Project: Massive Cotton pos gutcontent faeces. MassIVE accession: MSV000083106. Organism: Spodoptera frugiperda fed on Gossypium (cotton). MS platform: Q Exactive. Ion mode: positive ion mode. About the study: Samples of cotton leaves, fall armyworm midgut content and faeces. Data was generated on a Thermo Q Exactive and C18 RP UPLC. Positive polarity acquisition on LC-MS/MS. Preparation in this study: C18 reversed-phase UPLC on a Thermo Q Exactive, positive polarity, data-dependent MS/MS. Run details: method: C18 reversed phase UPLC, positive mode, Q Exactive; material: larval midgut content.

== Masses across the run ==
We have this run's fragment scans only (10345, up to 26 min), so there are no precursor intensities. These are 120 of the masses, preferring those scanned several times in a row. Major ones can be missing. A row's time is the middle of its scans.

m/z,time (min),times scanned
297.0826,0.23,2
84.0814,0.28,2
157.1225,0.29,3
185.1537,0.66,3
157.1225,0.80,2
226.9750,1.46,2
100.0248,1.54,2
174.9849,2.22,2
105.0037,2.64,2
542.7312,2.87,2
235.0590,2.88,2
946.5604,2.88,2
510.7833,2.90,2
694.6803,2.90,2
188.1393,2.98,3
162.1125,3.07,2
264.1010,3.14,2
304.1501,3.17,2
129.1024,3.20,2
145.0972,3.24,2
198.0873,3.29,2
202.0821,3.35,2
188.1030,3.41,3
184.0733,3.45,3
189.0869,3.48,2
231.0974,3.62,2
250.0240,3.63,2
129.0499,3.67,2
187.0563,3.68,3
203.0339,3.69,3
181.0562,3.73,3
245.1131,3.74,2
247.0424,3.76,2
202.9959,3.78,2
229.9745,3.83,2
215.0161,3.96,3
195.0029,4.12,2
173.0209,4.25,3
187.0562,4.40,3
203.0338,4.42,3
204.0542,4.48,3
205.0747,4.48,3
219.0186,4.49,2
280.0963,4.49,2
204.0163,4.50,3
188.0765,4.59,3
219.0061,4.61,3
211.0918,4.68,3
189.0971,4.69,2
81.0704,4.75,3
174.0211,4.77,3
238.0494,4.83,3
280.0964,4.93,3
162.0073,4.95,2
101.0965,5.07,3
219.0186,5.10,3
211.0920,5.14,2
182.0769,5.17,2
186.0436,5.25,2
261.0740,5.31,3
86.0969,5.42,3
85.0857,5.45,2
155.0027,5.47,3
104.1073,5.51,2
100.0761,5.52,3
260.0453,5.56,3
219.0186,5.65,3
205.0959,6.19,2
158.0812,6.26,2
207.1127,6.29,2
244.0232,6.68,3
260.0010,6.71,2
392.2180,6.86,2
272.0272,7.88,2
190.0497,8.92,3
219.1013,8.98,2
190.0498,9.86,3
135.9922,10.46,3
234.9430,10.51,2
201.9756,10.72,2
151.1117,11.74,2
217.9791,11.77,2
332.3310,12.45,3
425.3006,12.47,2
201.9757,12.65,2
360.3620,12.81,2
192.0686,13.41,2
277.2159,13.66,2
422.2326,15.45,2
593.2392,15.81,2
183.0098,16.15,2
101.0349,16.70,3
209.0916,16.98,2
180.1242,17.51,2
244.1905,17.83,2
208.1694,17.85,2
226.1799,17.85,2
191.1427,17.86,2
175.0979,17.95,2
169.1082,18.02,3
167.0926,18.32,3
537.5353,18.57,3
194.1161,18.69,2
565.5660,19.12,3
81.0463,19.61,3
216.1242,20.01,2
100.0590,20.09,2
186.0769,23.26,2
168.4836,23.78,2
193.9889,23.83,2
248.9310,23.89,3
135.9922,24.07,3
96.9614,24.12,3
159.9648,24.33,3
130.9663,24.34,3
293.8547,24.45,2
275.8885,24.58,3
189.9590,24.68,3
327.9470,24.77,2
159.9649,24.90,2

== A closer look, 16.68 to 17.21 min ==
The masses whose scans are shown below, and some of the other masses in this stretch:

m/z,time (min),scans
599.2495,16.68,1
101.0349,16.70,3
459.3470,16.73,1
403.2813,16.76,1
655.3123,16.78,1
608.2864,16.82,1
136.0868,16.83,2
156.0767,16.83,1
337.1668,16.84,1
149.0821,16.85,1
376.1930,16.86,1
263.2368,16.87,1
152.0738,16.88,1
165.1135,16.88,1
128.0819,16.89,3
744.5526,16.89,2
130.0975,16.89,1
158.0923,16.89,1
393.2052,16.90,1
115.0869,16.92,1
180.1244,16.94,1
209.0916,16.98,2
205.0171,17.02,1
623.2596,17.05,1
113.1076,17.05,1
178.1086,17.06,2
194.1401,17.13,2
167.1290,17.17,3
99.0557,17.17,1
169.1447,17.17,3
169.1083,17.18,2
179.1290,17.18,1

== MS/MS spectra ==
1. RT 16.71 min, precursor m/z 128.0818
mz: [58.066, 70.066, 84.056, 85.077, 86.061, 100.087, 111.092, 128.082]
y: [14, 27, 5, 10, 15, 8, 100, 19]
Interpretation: Best ion formula, uncertain: C5H10N3O+. Much of the strong signal is not assigned to this ion.

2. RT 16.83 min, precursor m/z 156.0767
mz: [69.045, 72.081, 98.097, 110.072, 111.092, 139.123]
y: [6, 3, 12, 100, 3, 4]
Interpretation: Likely formula C6H9N3O2 ([M+H]+, ion C6H10N3O2+).
Peak assignments:
  110.072 C5H8N3+ loss of CH2O2
  69.045 C3H5N2+ loss of C3H5NO2
Structure candidates for C6H9N3O2 [M+H]+, most likely first:
  histidine, NC(Cc1c[nH]cn1)C(=O)O, p=29%
  2-(1H-imidazol-5-ylamino)propanoic acid, CC(Nc1cnc[nH]1)C(=O)O, p=8%
  not listed, p=63%

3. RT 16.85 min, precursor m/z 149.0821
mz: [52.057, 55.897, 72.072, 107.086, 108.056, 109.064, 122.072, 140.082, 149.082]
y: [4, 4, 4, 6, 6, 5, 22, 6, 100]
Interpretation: Likely formula C7H8N4 ([M+H]+, ion C7H9N4+).
Peak assignments:
  149.082 C7H9N4+ precursor
  122.072 C6H8N3+ loss of HCN
  109.064 C5H7N3+•
  108.056 C5H6N3+ loss of C2H3N
Structure candidates for C7H8N4 [M+H]+, most likely first:
  3-methyl-1,2-dihydropyrimido[4,5-c]pyridazine, CC1=Cc2cncnc2NN1, p=14%
  2-[(5-amino-2-pyridinyl)amino]acetonitrile, N#CCNc1ccc(N)cn1, p=6%
  2-[methyl(pyrazin-2-yl)amino]acetonitrile, CN(CC#N)c1cnccn1, p=4%
  not listed, p=76%

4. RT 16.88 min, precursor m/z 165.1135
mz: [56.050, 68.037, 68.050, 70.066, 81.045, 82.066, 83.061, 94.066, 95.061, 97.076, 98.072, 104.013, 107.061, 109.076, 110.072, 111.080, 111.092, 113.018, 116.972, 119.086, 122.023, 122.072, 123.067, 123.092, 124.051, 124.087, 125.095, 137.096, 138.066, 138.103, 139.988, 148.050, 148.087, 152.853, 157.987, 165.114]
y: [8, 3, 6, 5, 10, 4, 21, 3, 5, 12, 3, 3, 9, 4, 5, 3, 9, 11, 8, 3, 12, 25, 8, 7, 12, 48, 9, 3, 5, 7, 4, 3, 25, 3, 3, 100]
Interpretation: Composition C8H13N4+; not identified further.
Peak assignments:
  165.114 C8H13N4+ precursor
  148.087 C8H10N3+ loss of NH3
  138.103 C7H12N3+ loss of HCN
  124.087 C6H10N3+ loss of C2H3N
  123.092 C7H11N2+ loss of CH2N2
  123.067 C5H7N4+ loss of C3H6
  122.072 C6H8N3+ loss of C2H5N
  111.092 C6H11N2+ loss of C2H2N2
  110.072 C5H8N3+ loss of C3H5N
  109.076 C6H9N2+ loss of C2H4N2
  107.061 C6H7N2+ loss of C2H6N2
  98.072 C4H8N3+ loss of C4H5N
  97.076 C5H9N2+ loss of C3H4N2
  95.061 C5H7N2+ loss of C3H6N2
  94.066 C6H8N+ loss of C2H5N3
  83.061 C4H7N2+ loss of C4H6N2
  82.066 C5H8N+ loss of C3H5N3
  81.045 C4H5N2+ loss of C4H8N2
  70.066 C4H8N+ loss of C4H5N3
  68.050 C4H6N+ loss of C4H7N3
  56.050 C3H6N+

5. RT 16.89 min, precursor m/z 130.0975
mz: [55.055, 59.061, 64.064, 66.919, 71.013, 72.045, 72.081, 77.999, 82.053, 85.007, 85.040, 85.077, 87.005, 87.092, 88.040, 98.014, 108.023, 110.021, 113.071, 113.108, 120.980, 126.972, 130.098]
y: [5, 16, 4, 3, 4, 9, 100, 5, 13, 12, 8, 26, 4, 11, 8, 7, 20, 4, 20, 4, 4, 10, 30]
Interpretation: Composition C5H12N3O+; not identified further.
Peak assignments:
  130.098 C5H12N3O+ precursor
  113.071 C5H9N2O+ loss of NH3
  87.092 C4H11N2+ loss of HNCO
  85.077 C4H9N2+ loss of CH3NO
  85.040 C3H5N2O+ loss of C2H7N
  72.081 C4H10N+ loss of CH2N2O
  72.045 C3H6NO+ loss of C2H6N2
  59.061 C2H7N2+ loss of C3H5NO
  55.055 C4H7+ loss of CH5N3O

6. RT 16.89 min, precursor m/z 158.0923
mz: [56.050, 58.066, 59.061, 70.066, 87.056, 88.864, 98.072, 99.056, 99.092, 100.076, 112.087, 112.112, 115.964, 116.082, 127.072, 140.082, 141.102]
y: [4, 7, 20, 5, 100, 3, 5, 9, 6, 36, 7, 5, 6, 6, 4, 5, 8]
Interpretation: Composition C6H12N3O2+; not identified further.
Peak assignments:
  140.082 C6H10N3O+ loss of H2O
  116.082 C4H10N3O+ loss of C2H2O
  112.087 C5H10N3+ loss of CH2O2
  100.076 C5H10NO+ loss of CH2N2O
  99.092 C5H11N2+ loss of CHNO2
  99.056 C4H7N2O+ loss of C2H5NO
  98.072 C4H8N3+ loss of C2H4O2
  87.056 C3H7N2O+ loss of C3H5NO
  70.066 C4H8N+ loss of C2H4N2O2
  59.061 C2H7N2+ loss of C4H5NO2
  58.066 C3H8N+

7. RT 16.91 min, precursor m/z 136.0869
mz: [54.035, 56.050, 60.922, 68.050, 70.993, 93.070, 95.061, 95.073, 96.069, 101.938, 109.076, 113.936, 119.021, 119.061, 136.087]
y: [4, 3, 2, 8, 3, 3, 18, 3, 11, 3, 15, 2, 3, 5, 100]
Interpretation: Composition C7H10N3+; not identified further.
Peak assignments:
  136.087 C7H10N3+ precursor
  119.061 C7H7N2+ loss of NH3
  109.076 C6H9N2+ loss of HCN
  95.061 C5H7N2+ loss of C2H3N
  68.050 C4H6N+ loss of C3H4N2
  56.050 C3H6N+ loss of C4H4N2
  54.035 C3H4N+ loss of C4H6N2

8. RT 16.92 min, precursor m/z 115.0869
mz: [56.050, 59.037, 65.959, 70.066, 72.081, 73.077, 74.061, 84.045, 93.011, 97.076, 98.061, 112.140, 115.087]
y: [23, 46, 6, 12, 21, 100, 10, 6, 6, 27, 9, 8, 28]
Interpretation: Likely formula C5H10N2O ([M+H]+, ion C5H11N2O+).
Peak assignments:
  115.087 C5H11N2O+ precursor
  98.061 C5H8NO+ loss of NH3
  97.076 C5H9N2+ loss of H2O
  84.045 C4H6NO+ loss of CH5N
  74.061 C3H8NO+ loss of C2H3N
  73.077 C3H9N2+ loss of C2H2O
  72.081 C4H10N+ loss of HNCO
  70.066 C4H8N+ loss of CH3NO
  56.050 C3H6N+ loss of C2H5NO

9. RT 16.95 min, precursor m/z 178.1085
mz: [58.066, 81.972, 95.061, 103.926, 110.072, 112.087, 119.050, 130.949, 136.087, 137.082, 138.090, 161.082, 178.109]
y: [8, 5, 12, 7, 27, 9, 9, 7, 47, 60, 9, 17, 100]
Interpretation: Composition C8H12N5+; not identified further.
Peak assignments:
  178.109 C8H12N5+ precursor
  161.082 C8H9N4+ loss of NH3
  137.082 C6H9N4+ loss of C2H3N
  136.087 C7H10N3+ loss of CH2N2
  112.087 C5H10N3+ loss of C3H2N2
  110.072 C5H8N3+ loss of C3H4N2
  95.061 C5H7N2+ loss of C3H5N3
  58.066 C3H8N+

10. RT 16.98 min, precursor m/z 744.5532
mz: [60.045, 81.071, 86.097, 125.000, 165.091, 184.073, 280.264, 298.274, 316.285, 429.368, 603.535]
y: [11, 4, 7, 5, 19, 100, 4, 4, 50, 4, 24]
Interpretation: Composition C41H79NO8P+; not identified further.
Peak assignments:
  603.535 C39H71O4+
  316.285 C18H38NO3+
  280.264 C18H34NO+
  184.073 C5H15NO4P+
  165.091 C10H13O2+
  125.000 C2H6O4P+
  86.097 C5H12N+
  81.071 C6H9+
  60.045 C2H6NO+

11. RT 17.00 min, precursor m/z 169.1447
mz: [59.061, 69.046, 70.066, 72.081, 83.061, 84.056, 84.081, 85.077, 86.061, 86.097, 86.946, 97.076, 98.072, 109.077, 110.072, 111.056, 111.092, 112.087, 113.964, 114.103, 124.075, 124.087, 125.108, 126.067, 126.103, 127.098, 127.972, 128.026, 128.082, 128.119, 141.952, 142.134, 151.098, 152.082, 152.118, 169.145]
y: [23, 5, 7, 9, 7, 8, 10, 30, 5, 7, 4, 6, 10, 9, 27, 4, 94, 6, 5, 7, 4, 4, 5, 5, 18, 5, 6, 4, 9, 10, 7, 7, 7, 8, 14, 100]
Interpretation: Composition C8H17N4+; not identified further.
Peak assignments:
  169.145 C8H17N4+ precursor
  152.118 C8H14N3+ loss of NH3
  142.134 C7H16N3+ loss of HCN
  128.119 C6H14N3+ loss of C2H3N
  127.098 C5H11N4+ loss of C3H6
  126.103 C6H12N3+ loss of C2H5N
  125.108 C7H13N2+ loss of CH4N2
  124.087 C6H10N3+ loss of C2H7N
  114.103 C5H12N3+ loss of C3H5N
  112.087 C5H10N3+ loss of C3H7N
  111.092 C6H11N2+ loss of C2H6N2
  110.072 C5H8N3+ loss of C3H9N
  109.077 C6H9N2+ loss of C2H8N2
  98.072 C4H8N3+ loss of C4H9N
  97.076 C5H9N2+ loss of C3H8N2
  86.097 C5H12N+ loss of C3H5N3
  85.077 C4H9N2+ loss of C4H8N2
  84.081 C5H10N+ loss of C3H7N3
  84.056 C3H6N3+ loss of C5H11N
  83.061 C4H7N2+ loss of C4H10N2
  72.081 C4H10N+ loss of C4H7N3
  70.066 C4H8N+ loss of C4H9N3
  69.046 C3H5N2+
  59.061 C2H7N2+

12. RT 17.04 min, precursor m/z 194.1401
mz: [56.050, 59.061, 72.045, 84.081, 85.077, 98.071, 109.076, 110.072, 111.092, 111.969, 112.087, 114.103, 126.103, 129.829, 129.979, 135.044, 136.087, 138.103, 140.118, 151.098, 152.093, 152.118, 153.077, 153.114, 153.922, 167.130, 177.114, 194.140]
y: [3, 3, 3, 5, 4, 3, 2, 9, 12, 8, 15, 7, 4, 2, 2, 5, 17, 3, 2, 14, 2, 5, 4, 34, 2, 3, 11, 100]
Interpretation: Composition C9H16N5+; not identified further.
Peak assignments:
  194.140 C9H16N5+ precursor
  167.130 C8H15N4+ loss of HCN
  153.114 C7H13N4+ loss of C2H3N
  152.093 C6H10N5+ loss of C3H6
  151.098 C7H11N4+ loss of C2H5N
  140.118 C7H14N3+ loss of C2H2N2
  138.103 C7H12N3+ loss of C2H4N2
  136.087 C7H10N3+ loss of C2H6N2
  126.103 C6H12N3+ loss of C3H4N2
  114.103 C5H12N3+ loss of C4H4N2
  112.087 C5H10N3+ loss of C4H6N2
  111.092 C6H11N2+ loss of C3H5N3
  110.072 C5H8N3+ loss of C4H8N2
  109.076 C6H9N2+ loss of C3H7N3
  98.071 C4H8N3+ loss of C5H8N2
  85.077 C4H9N2+
  84.081 C5H10N+
  59.061 C2H7N2+
  56.050 C3H6N+

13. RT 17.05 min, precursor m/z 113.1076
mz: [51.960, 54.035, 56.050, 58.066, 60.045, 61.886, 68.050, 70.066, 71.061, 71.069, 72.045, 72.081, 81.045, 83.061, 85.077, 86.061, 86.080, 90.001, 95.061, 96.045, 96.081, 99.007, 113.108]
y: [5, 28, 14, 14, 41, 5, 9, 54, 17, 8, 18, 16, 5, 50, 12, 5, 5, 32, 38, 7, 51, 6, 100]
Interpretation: Composition C6H13N2+; not identified further. May be an in-source fragment.
Peak assignments:
  113.108 C6H13N2+ precursor
  96.081 C6H10N+ loss of NH3
  85.077 C4H9N2+ loss of C2H4
  83.061 C4H7N2+ loss of C2H6
  72.081 C4H10N+ loss of C2H3N
  71.061 C3H7N2+ loss of C3H6
  70.066 C4H8N+ loss of C2H5N
  68.050 C4H6N+ loss of C2H7N
  58.066 C3H8N+ loss of C3H5N
  56.050 C3H6N+ loss of C3H7N
  54.035 C3H4N+ loss of C3H9N

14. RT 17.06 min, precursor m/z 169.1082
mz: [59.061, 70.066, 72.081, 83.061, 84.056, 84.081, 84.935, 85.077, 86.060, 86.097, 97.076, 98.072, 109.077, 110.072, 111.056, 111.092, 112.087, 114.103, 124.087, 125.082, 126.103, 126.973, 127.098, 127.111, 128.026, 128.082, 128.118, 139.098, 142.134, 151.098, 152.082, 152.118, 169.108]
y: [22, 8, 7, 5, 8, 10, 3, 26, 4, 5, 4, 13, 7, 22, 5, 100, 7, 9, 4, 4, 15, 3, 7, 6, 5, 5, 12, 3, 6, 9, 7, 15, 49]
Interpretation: Composition C7H13N4O+; not identified further.
Peak assignments:
  169.108 C7H13N4O+ precursor
  152.082 C7H10N3O+ loss of NH3
  151.098 C7H11N4+ loss of H2O
  128.082 C5H10N3O+ loss of C2H3N
  127.098 C5H11N4+ loss of C2H2O
  126.103 C6H12N3+ loss of HNCO
  124.087 C6H10N3+ loss of CH3NO
  114.103 C5H12N3+ loss of C2HNO
  112.087 C5H10N3+ loss of C2H3NO
  111.092 C6H11N2+ loss of CH2N2O
  111.056 C5H7N2O+ loss of C2H6N2
  110.072 C5H8N3+ loss of C2H5NO
  109.077 C6H9N2+ loss of CH4N2O
  98.072 C4H8N3+ loss of C3H5NO
  86.097 C5H12N+ loss of C2HN3O
  86.060 C4H8NO+ loss of C3H5N3
  85.077 C4H9N2+ loss of C3H4N2O
  84.081 C5H10N+ loss of C2H3N3O
  84.056 C3H6N3+ loss of C4H7NO
  83.061 C4H7N2+ loss of C3H6N2O
  72.081 C4H10N+ loss of C3H3N3O
  70.066 C4H8N+ loss of C3H5N3O
  59.061 C2H7N2+

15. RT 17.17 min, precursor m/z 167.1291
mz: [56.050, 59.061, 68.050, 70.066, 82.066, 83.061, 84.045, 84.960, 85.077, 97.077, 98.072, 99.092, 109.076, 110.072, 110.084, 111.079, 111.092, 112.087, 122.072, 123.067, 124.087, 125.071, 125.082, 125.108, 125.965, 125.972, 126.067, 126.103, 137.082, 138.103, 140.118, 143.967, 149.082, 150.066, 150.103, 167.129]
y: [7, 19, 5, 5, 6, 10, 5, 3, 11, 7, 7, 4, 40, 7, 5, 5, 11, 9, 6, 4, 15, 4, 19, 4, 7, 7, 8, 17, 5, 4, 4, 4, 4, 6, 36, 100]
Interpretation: Composition C8H15N4+; not identified further.
Peak assignments:
  167.129 C8H15N4+ precursor
  150.103 C8H12N3+ loss of NH3
  140.118 C7H14N3+ loss of HCN
  138.103 C7H12N3+ loss of CH3N
  137.082 C6H9N4+ loss of C2H6
  126.103 C6H12N3+ loss of C2H3N
  125.108 C7H13N2+ loss of CH2N2
  125.082 C5H9N4+ loss of C3H6
  124.087 C6H10N3+ loss of C2H5N
  123.067 C5H7N4+ loss of C3H8
  122.072 C6H8N3+ loss of C2H7N
  112.087 C5H10N3+ loss of C3H5N
  111.092 C6H11N2+ loss of C2H4N2
  110.072 C5H8N3+ loss of C3H7N
  109.076 C6H9N2+ loss of C2H6N2
  99.092 C5H11N2+ loss of C3H4N2
  98.072 C4H8N3+ loss of C4H7N
  97.077 C5H9N2+ loss of C3H6N2
  85.077 C4H9N2+ loss of C4H6N2
  83.061 C4H7N2+ loss of C4H8N2
  82.066 C5H8N+ loss of C3H7N3
  70.066 C4H8N+ loss of C4H7N3
  68.050 C4H6N+ loss of C4H9N3
  59.061 C2H7N2+
  56.050 C3H6N+

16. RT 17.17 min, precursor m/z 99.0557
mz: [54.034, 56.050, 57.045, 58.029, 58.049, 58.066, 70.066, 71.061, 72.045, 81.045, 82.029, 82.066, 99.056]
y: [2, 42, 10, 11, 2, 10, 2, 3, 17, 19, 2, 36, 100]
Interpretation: Likely formula C4H6N2O ([M+H]+, ion C4H7N2O+).
Peak assignments:
  99.056 C4H7N2O+ precursor
  82.029 C4H4NO+ loss of NH3
  81.045 C4H5N2+ loss of H2O
  72.045 C3H6NO+ loss of HCN
  71.061 C3H7N2+ loss of CO
  58.029 C2H4NO+ loss of C2H3N
  57.045 C2H5N2+ loss of C2H2O
  56.050 C3H6N+ loss of HNCO
  54.034 C3H4N+ loss of CH3NO

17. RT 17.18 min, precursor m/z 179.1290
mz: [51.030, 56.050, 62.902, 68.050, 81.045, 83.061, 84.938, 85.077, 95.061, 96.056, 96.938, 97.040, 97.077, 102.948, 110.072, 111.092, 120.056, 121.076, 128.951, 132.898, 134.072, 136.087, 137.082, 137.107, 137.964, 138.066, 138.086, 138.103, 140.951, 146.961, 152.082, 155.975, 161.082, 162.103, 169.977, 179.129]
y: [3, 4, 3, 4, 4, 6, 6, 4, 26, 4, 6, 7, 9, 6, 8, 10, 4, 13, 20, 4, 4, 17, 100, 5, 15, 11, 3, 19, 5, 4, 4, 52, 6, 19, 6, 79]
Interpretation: Composition C9H15N4+; not identified further.
Peak assignments:
  179.129 C9H15N4+ precursor
  162.103 C9H12N3+ loss of NH3
  138.103 C7H12N3+ loss of C2H3N
  137.107 C8H13N2+ loss of CH2N2
  137.082 C6H9N4+ loss of C3H6
  136.087 C7H10N3+ loss of C2H5N
  134.072 C7H8N3+ loss of C2H7N
  121.076 C7H9N2+ loss of C2H6N2
  120.056 C6H6N3+ loss of C3H9N
  111.092 C6H11N2+ loss of C3H4N2
  110.072 C5H8N3+ loss of C4H7N
  97.077 C5H9N2+ loss of C4H6N2
  96.056 C4H6N3+ loss of C5H9N
  95.061 C5H7N2+ loss of C4H8N2
  83.061 C4H7N2+ loss of C5H8N2
  81.045 C4H5N2+ loss of C5H10N2
  68.050 C4H6N+

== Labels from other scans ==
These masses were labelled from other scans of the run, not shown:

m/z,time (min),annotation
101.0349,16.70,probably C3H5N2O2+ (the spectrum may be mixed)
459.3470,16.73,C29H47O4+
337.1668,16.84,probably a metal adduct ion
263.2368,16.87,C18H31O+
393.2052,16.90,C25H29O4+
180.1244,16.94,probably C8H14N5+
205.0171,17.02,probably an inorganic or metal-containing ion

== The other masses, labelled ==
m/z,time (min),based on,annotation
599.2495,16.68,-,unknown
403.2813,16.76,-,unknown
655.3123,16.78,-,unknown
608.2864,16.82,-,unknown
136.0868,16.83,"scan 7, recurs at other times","C7H10N3+ (perhaps background, or a peak's tail)"
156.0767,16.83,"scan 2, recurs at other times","probably C6H9N3O2 [M+H]+ (perhaps background, or a peak's tail)"
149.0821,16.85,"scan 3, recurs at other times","probably C7H8N4 [M+H]+ (perhaps background, or a peak's tail)"
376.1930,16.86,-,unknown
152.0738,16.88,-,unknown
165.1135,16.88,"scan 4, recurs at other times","C8H13N4+ (perhaps background, or a peak's tail)"
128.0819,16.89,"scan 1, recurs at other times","tentatively C5H10N3O+ (the spectrum may be mixed) (perhaps background, or a peak's tail)"
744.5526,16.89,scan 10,C41H79NO8P+
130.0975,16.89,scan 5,C5H12N3O+
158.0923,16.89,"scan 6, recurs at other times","C6H12N3O2+ (perhaps background, or a peak's tail)"
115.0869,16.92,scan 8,probably C5H10N2O [M+H]+
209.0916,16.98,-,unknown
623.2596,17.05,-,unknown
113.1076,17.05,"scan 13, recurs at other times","C6H13N2+ (perhaps background, or a peak's tail)"
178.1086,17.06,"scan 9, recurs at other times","C8H12N5+ (perhaps background, or a peak's tail)"
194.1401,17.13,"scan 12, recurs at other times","C9H16N5+ (perhaps background, or a peak's tail)"
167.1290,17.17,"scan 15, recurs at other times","C8H15N4+ (perhaps background, or a peak's tail)"
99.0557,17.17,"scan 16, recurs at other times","probably C4H6N2O [M+H]+ (perhaps background, or a peak's tail)"
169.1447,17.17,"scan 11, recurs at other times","C8H17N4+ (perhaps background, or a peak's tail)"
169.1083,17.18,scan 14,C7H13N4O+
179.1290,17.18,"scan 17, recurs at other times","C9H15N4+ (perhaps background, or a peak's tail)"